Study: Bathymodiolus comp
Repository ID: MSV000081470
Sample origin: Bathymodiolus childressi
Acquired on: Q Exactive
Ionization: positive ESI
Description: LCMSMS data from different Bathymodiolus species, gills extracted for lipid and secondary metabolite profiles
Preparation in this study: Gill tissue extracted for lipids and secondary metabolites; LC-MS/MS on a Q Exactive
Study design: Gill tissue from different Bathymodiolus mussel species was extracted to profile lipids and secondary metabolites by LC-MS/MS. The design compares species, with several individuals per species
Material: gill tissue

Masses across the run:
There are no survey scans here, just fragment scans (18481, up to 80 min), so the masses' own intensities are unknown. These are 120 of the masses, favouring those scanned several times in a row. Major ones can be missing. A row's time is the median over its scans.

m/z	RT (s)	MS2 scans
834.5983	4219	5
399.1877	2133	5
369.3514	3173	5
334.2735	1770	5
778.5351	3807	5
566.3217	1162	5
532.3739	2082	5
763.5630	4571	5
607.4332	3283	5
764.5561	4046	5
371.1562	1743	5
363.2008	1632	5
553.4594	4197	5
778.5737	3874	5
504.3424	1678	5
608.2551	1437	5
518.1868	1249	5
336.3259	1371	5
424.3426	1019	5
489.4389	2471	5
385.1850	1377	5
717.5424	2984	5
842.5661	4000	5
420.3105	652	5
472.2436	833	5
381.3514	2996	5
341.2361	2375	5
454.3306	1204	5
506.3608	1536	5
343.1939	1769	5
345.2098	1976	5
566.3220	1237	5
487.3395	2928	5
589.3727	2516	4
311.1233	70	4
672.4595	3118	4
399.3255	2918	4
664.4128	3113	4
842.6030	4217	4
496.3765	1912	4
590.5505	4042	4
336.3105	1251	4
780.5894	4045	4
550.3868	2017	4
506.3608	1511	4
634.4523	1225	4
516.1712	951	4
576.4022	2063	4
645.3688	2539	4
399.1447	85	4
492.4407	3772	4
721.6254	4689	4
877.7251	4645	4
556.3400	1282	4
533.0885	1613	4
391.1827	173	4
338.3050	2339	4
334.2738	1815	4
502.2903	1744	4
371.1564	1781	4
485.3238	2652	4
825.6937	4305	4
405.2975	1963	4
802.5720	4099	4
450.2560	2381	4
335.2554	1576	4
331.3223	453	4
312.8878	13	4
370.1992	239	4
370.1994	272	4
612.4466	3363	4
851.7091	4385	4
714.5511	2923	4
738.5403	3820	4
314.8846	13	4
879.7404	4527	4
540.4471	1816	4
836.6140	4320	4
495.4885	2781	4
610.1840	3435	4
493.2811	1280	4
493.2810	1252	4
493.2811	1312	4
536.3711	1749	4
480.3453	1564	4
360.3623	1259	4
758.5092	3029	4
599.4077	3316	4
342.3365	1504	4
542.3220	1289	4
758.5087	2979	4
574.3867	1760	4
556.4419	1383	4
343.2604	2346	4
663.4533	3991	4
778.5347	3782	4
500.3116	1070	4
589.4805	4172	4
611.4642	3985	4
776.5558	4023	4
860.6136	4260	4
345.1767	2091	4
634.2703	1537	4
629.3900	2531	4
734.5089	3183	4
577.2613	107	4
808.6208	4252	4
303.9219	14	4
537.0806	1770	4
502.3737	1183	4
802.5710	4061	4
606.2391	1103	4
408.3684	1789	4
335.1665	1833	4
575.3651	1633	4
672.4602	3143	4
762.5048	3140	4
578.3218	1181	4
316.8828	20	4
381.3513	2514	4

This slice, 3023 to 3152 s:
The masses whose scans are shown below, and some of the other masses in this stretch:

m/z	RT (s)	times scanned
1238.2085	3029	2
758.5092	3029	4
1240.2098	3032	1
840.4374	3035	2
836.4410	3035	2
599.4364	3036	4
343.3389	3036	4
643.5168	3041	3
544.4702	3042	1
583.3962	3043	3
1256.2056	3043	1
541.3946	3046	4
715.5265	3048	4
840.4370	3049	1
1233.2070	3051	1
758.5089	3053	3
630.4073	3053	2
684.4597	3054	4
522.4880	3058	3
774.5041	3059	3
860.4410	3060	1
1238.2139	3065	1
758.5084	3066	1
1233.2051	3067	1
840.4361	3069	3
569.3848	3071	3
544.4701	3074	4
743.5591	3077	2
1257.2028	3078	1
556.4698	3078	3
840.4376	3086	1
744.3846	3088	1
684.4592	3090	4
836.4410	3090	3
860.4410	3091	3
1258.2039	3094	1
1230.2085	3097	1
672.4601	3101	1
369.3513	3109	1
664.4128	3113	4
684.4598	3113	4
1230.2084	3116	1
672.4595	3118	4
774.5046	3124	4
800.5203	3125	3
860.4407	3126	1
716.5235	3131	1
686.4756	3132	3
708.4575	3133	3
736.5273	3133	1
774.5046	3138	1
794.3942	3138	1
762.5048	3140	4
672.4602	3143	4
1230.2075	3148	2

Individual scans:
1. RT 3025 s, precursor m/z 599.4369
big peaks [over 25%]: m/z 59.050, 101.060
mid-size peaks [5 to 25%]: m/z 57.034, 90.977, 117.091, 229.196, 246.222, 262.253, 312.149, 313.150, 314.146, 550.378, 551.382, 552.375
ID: Likely formula C30H62O11 ([M+H]+, ion C30H63O11+). Class: Organooxygen compounds.
Assigned peaks: 57.034: C3H5O+; 59.050: C3H7O+; 101.060: C5H9O2+; 117.091: C6H13O2+; 229.196: C17H25+; 313.150: C12H25O9+; 551.382: C28H55O10+
Ranked candidates for C30H62O11 [M+H]+: PPG (10), CC(O)COC(C)COC(C)COC(C)COC(C)COC(C)COC(C)COC(C)COC(C)COC(C)CO: 22%; none of these: 78%

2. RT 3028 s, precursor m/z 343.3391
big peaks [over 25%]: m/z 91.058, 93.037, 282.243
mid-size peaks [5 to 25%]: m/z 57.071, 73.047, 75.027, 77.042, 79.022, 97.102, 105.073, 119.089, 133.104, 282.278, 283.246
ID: By mass alone: 97.102 C7H13+.

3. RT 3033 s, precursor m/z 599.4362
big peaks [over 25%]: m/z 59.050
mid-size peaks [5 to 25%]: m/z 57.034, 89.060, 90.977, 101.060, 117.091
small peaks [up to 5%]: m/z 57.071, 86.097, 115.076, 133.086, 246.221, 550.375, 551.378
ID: Tentatively CC(O)COC(C)COC(C)COC(C)COC(C)COCC(C)OCC(C)OCC(C)OCC(C)OCC(C)O or a related isomer (C30H62O11, [M+H]+). Class: Organooxygen compounds.
Assigned peaks: 57.034: C3H5O+; 59.050: C3H7O+; 89.060: C4H9O2+; 101.060: C5H9O2+; 117.091: C6H13O2+

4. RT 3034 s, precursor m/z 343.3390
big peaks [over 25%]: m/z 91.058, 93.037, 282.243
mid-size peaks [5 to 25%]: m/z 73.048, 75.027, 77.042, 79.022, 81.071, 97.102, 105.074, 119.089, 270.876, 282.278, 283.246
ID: By mass alone: 97.102 C7H13+, 81.071 C6H9+.

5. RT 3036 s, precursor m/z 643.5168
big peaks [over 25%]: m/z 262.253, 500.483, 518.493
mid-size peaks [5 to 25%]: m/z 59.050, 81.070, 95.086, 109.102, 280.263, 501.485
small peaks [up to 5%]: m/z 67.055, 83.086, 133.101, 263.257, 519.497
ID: Tentatively CCCCCCCCCC=CCCC=CC(O)C(COP(=O)(O)CCN)NC(=O)CCCCCCCCCCCCCCC or a related isomer (C36H71N2O5P, [M+H]+). Class: Sphingolipids.
Assigned peaks: 59.050: C3H7O+; 67.055: C5H7+; 81.070: C6H9+; 83.086: C6H11+; 95.086: C7H11+; 109.102: C8H13+; 133.101: C10H13+; 500.483: C34H62NO+; 518.493: C34H64NO2+
Ranked candidates for C36H71N2O5P [M+H]+: CCCCCCCCCC=CCCC=CC(O)C(COP(=O)(O)CCN)NC(=O)CCCCCCCCCCCCCCC: 38%; none of these: 62%

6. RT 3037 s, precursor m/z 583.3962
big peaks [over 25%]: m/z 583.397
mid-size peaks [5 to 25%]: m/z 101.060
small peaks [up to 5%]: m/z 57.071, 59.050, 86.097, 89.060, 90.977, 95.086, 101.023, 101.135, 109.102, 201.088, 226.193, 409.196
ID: Candidate ion formulas, none certain: C31H55N2O8+, score 0.17. By mass alone: 109.102 C8H13+, 101.060 C5H9O2+, 101.023 C4H5O3+, 95.086 C7H11+, 89.060 C4H9O2+, 86.097 C5H12N+, 59.050 C3H7O+, 57.071 C4H9+.

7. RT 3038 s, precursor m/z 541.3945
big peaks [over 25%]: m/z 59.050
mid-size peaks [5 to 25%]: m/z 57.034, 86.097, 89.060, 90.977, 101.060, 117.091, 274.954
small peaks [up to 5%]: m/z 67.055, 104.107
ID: [M+H]+ of C27H56O10, probably PPG (9), CC(O)COC(C)COC(C)COC(C)COC(C)COC(C)COC(C)COC(C)COC(C)CO. Class: Organooxygen compounds.
Assigned peaks: 57.034: C3H5O+; 59.050: C3H7O+; 89.060: C4H9O2+ (piece *COC(C)CO); 101.060: C5H9O2+; 117.091: C6H13O2+
Ranked candidates for C27H56O10 [M+H]+: PPG (9), CC(O)COC(C)COC(C)COC(C)COC(C)COC(C)COC(C)COC(C)COC(C)CO: 71%; none of these: 29%

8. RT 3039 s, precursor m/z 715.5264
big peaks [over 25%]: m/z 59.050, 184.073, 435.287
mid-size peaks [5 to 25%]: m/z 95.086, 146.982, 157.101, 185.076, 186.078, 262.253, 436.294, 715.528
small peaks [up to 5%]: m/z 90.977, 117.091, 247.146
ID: By mass alone: 157.101 C12H13+, 95.086 C7H11+.

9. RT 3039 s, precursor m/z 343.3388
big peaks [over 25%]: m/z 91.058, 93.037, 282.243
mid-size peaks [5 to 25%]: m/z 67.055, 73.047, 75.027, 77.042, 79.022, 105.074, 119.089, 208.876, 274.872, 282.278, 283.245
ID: By mass alone: 67.055 C5H7+.

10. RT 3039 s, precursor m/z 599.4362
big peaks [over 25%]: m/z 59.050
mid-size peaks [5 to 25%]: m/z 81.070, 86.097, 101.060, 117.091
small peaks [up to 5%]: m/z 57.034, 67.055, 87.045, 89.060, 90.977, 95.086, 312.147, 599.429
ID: Tentatively CC(O)COC(C)COC(C)COC(C)COC(C)COCC(C)OCC(C)OCC(C)OCC(C)OCC(C)O or a related isomer (C30H62O11, [M+H]+). Class: Organooxygen compounds.
Assigned peaks: 57.034: C3H5O+; 59.050: C3H7O+; 81.070: C6H9+; 89.060: C4H9O2+; 101.060: C5H9O2+; 117.091: C6H13O2+

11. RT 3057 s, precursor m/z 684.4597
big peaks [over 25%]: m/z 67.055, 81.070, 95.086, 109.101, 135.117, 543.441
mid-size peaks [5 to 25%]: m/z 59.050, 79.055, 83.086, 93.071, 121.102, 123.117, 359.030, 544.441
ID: Fragments are those of a phosphatidylethanolamine. Mass fits PE 32:4, C37H66NO8P, as [M+H]+.
Assigned peaks: 59.050: C3H7O+; 67.055: C5H7+; 79.055: C6H7+; 81.070: C6H9+; 83.086: C6H11+; 93.071: C7H9+; 95.086: C7H11+; 109.101: C8H13+; 121.102: C9H13+; 123.117: C9H15+; 135.117: C10H15+

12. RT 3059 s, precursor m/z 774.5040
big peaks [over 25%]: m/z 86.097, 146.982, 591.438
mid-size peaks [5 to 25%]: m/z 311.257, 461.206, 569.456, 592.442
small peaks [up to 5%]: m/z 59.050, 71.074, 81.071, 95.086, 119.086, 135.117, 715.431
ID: Likely formula C42H74NO8P ([M+Na]+, ion C42H74NNaO8P+). Class: Glycerophospholipids.
Assigned peaks: 86.097: C5H12N+; 95.086: C7H11+; 146.982: C2H5NaO4P+; 311.257: C17H36NaO3+

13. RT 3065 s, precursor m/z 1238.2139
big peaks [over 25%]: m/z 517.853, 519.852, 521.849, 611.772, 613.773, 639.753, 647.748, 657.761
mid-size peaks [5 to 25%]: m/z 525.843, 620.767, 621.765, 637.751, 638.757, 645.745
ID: Unassigned.

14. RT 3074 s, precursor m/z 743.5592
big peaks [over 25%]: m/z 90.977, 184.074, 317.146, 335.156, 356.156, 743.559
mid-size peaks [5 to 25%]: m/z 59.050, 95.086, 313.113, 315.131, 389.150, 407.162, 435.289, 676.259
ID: By mass alone: 95.086 C7H11+.

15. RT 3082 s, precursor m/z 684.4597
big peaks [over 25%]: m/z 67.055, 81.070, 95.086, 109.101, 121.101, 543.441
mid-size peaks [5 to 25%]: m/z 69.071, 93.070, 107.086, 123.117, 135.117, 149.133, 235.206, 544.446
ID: Fragments are those of a phosphatidylethanolamine. Mass fits PE 32:4, C37H66NO8P, as [M+H]+. Sum composition; the individual chains are not resolved.
Assigned peaks: 67.055: C5H7+; 69.071: C5H9+; 81.070: C6H9+; 93.070: C7H9+; 95.086: C7H11+; 107.086: C8H11+; 109.101: C8H13+; 121.101: C9H13+; 123.117: C9H15+; 135.117: C10H15+; 149.133: C11H17+; 235.206: C16H27O+

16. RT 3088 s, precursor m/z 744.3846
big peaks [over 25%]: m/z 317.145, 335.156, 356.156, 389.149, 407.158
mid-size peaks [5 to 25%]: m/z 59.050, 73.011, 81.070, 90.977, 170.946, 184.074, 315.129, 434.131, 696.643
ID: By mass alone: 81.070 C6H9+, 59.050 C3H7O+.

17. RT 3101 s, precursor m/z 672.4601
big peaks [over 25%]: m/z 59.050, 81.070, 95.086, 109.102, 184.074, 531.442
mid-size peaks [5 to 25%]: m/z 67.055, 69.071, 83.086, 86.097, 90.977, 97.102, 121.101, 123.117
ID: Ion formula C36H67NO8P+; adduct and structure open. Class: Glycerophospholipids.
Assigned peaks: 59.050: C3H7O+; 67.055: C5H7+; 69.071: C5H9+; 81.070: C6H9+; 83.086: C6H11+; 86.097: C5H12N+; 95.086: C7H11+; 97.102: C7H13+; 109.102: C8H13+; 121.101: C9H13+; 123.117: C9H15+; 184.074: C5H15NO4P+; 531.442: C34H59O4+

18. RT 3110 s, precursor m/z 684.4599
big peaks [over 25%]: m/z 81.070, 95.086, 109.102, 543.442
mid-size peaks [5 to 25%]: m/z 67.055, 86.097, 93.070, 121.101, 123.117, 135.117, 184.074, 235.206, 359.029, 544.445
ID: Best ion formula, uncertain: C37H67NO8P+.
Assigned peaks: 67.055: C5H7+; 81.070: C6H9+; 86.097: C5H12N+; 93.070: C7H9+; 95.086: C7H11+; 109.102: C8H13+; 121.101: C9H13+; 123.117: C9H15+; 135.117: C10H15+; 184.074: C5H15NO4P+; 235.206: C16H27O+; 543.442: C35H59O4+

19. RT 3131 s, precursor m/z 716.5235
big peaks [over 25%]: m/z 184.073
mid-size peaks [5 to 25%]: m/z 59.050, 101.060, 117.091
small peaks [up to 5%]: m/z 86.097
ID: Ion formula C39H75NO8P+; adduct and structure open. Class: Glycerophospholipids.
Assigned peaks: 59.050: C3H7O+; 101.060: C5H9O2+; 117.091: C6H13O2+; 184.073: C5H15NO4P+

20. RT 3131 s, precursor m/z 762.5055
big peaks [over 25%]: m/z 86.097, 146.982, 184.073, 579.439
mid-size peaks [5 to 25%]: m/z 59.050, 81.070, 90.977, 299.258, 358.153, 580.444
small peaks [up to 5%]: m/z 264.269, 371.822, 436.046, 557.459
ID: Likely formula C41H74NO8P ([M+Na]+, ion C41H74NNaO8P+). Class: Glycerophospholipids.
Assigned peaks: 59.050: C3H7O+; 81.070: C6H9+; 86.097: C5H12N+; 146.982: C2H5NaO4P+; 264.269: C18H34N+; 299.258: C18H35O3+; 557.459: C36H61O4+

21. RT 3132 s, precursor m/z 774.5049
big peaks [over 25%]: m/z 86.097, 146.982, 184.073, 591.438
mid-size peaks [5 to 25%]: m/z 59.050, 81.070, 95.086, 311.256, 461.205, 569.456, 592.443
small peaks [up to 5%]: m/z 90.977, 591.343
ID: Likely formula C42H74NO8P ([M+Na]+, ion C42H74NNaO8P+). Class: Glycerophospholipids.
Assigned peaks: 59.050: C3H7O+; 81.070: C6H9+; 86.097: C5H12N+; 95.086: C7H11+; 146.982: C2H5NaO4P+; 311.256: C17H36NaO3+; 591.438: C30H65NaO7P+

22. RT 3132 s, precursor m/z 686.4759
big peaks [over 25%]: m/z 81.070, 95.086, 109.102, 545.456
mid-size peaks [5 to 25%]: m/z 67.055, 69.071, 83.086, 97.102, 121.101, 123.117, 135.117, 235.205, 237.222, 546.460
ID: Fragments are those of a phosphatidylethanolamine. Mass fits PE 32:3, C37H68NO8P, as [M+H]+. Only the total of carbons and double bonds is known.
Assigned peaks: 67.055: C5H7+; 69.071: C5H9+; 81.070: C6H9+; 83.086: C6H11+; 95.086: C7H11+; 97.102: C7H13+; 109.102: C8H13+; 121.101: C9H13+; 123.117: C9H15+; 135.117: C10H15+; 235.205: C16H27O+; 237.222: C16H29O+; 545.456: C35H61O4+

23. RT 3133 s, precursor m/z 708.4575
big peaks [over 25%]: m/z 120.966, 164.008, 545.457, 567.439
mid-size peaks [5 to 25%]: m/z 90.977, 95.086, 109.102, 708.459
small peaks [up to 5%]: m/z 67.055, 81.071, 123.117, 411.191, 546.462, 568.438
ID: Likely formula C37H68NO8P ([M+Na]+, ion C37H68NNaO8P+). Class: Glycerophospholipids.
Assigned peaks: 81.071: C6H9+; 95.086: C7H11+; 109.102: C8H13+; 164.008: C2H8NNaO4P+; 567.439: C35H60NaO4+; 568.438: C36H58NO4+; 708.459: precursor

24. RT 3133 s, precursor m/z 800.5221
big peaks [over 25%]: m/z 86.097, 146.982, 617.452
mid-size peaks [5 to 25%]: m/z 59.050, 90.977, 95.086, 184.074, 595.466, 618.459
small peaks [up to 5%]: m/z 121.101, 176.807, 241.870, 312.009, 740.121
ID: Likely formula C44H76NO8P ([M+Na]+, ion C44H76NNaO8P+). Class: Glycerophospholipids.
Assigned peaks: 59.050: C3H7O+; 86.097: C5H12N+; 95.086: C7H11+; 121.101: C9H13+; 146.982: C2H5NaO4P+

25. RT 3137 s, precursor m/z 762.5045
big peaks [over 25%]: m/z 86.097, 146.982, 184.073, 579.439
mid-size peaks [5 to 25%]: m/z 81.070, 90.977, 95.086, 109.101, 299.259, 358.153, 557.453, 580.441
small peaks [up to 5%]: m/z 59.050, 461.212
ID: Likely formula C41H74NO8P ([M+Na]+, ion C41H74NNaO8P+). Class: Glycerophospholipids.
Assigned peaks: 59.050: C3H7O+; 81.070: C6H9+; 86.097: C5H12N+; 95.086: C7H11+; 109.101: C8H13+; 146.982: C2H5NaO4P+; 299.259: C18H35O3+

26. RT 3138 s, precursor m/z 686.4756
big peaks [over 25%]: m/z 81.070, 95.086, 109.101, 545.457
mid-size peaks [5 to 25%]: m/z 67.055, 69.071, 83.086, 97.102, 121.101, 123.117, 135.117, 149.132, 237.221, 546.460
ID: Lipid: PE 32:3 (C37H68NO8P, [M+H]+).
Assigned peaks: 67.055: C5H7+; 69.071: C5H9+; 81.070: C6H9+; 83.086: C6H11+; 95.086: C7H11+; 97.102: C7H13+; 109.101: C8H13+; 121.101: C9H13+; 123.117: C9H15+; 135.117: C10H15+; 149.132: C11H17+; 237.221: C16H29O+; 545.457: C35H61O4+

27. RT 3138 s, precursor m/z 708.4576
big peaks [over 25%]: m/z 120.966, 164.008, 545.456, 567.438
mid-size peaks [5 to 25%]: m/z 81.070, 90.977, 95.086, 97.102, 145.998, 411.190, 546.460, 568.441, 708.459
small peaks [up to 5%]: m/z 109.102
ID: Likely formula C37H68NO8P ([M+Na]+, ion C37H68NNaO8P+). Class: Glycerophospholipids.
Assigned peaks: 81.070: C6H9+; 95.086: C7H11+; 97.102: C7H13+; 145.998: C2H6NNaO3P+; 164.008: C2H8NNaO4P+; 545.456: C33H62NaO4+; 708.459: precursor

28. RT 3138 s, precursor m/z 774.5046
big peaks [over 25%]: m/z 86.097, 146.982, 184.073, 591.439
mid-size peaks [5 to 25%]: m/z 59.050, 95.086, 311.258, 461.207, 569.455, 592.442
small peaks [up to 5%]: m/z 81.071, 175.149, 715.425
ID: Likely formula C42H74NO8P ([M+Na]+, ion C42H74NNaO8P+). Class: Glycerophospholipids.
Assigned peaks: 59.050: C3H7O+; 81.071: C6H9+; 86.097: C5H12N+; 95.086: C7H11+; 146.982: C2H5NaO4P+; 311.258: C19H35O3+; 461.207: C23H35NaO6P+

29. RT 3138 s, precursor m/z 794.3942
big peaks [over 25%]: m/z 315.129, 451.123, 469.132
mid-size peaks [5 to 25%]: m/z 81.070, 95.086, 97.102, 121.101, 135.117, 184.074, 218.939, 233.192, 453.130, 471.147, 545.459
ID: By mass alone: 135.117 C10H15+, 121.101 C9H13+, 97.102 C7H13+, 95.086 C7H11+, 81.070 C6H9+.

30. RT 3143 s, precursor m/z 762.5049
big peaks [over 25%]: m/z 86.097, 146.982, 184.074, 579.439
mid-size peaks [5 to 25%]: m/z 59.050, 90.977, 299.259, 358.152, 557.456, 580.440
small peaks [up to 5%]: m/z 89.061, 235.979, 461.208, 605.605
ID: Ion formula C41H74NNaO8P+; adduct and structure open. Class: Glycerophospholipids.
Assigned peaks: 59.050: C3H7O+; 86.097: C5H12N+; 146.982: C2H5NaO4P+; 299.259: C18H35O3+; 461.208: C23H35NaO6P+; 557.456: C34H62NaO4+

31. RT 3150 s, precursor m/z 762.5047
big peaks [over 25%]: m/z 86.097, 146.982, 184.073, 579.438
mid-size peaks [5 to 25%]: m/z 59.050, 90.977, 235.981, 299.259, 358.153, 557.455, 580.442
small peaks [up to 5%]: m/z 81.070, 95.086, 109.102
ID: Ion formula C41H74NNaO8P+; adduct and structure open. Class: Glycerophospholipids.
Assigned peaks: 59.050: C3H7O+; 81.070: C6H9+; 86.097: C5H12N+; 146.982: C2H5NaO4P+; 299.259: C18H35O3+; 557.455: C34H62NaO4+; 579.438: C36H60NaO4+

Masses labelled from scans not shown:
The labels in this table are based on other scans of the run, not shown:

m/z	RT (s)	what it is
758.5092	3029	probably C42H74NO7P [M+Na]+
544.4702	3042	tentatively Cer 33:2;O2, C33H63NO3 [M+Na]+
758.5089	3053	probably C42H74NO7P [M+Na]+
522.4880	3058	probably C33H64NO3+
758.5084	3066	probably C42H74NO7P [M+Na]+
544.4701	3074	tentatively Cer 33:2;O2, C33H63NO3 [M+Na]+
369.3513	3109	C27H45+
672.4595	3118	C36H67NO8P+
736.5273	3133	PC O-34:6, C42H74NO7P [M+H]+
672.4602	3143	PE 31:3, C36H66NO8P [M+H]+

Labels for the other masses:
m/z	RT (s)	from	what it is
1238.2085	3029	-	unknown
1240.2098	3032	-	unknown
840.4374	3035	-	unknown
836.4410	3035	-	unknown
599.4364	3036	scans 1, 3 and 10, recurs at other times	tentatively CC(O)COC(C)COC(C)COC(C)COC(C)COCC(C)OCC(C)OCC(C)OCC(C)OCC(C)O or an isomer, C30H62O11 [M+H]+, usually a lab contaminant (perhaps background, or a peak's tail)
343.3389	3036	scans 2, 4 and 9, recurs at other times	unknown (perhaps background, or a peak's tail)
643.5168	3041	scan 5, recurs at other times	tentatively CCCCCCCCCC=CCCC=CC(O)C(COP(=O)(O)CCN)NC(=O)CCCCCCCCCCCCCCC or an isomer, C36H71N2O5P [M+H]+ (perhaps background, or a peak's tail)
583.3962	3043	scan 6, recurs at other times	unknown (perhaps background, or a peak's tail)
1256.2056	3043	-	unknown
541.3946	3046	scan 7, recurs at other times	likely PPG (9), C27H56O10 [M+H]+, usually a lab contaminant (perhaps background, or a peak's tail)
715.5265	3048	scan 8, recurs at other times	unknown (perhaps background, or a peak's tail)
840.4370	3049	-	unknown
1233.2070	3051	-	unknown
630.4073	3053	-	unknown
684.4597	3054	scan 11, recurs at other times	PE 32:4, C37H66NO8P [M+H]+ (perhaps background, or a peak's tail)
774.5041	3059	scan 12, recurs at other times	probably C42H74NO8P [M+Na]+ (perhaps background, or a peak's tail)
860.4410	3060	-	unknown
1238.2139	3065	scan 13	unknown
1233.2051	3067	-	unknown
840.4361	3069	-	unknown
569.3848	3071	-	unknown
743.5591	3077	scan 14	unknown
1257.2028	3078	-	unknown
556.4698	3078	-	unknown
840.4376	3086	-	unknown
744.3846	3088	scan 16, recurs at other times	unknown (perhaps background, or a peak's tail)
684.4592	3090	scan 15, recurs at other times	PE 32:4, C37H66NO8P [M+H]+ (perhaps background, or a peak's tail)
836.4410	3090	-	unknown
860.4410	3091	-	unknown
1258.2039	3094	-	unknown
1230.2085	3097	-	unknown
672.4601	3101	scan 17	C36H67NO8P+
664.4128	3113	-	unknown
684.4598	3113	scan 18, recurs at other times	tentatively C37H67NO8P+ (perhaps background, or a peak's tail)
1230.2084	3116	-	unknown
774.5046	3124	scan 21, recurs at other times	probably C42H74NO8P [M+Na]+ (perhaps background, or a peak's tail)
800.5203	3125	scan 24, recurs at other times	probably C44H76NO8P [M+Na]+ (perhaps background, or a peak's tail)
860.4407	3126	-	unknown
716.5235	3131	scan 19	C39H75NO8P+
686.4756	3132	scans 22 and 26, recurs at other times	PE 32:3, C37H68NO8P [M+H]+ (perhaps background, or a peak's tail)
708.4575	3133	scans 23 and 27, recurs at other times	probably C37H68NO8P [M+Na]+ (perhaps background, or a peak's tail)
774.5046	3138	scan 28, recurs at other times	probably C42H74NO8P [M+Na]+ (perhaps background, or a peak's tail)
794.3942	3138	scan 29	unknown
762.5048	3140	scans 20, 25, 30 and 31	probably C41H74NO8P [M+Na]+
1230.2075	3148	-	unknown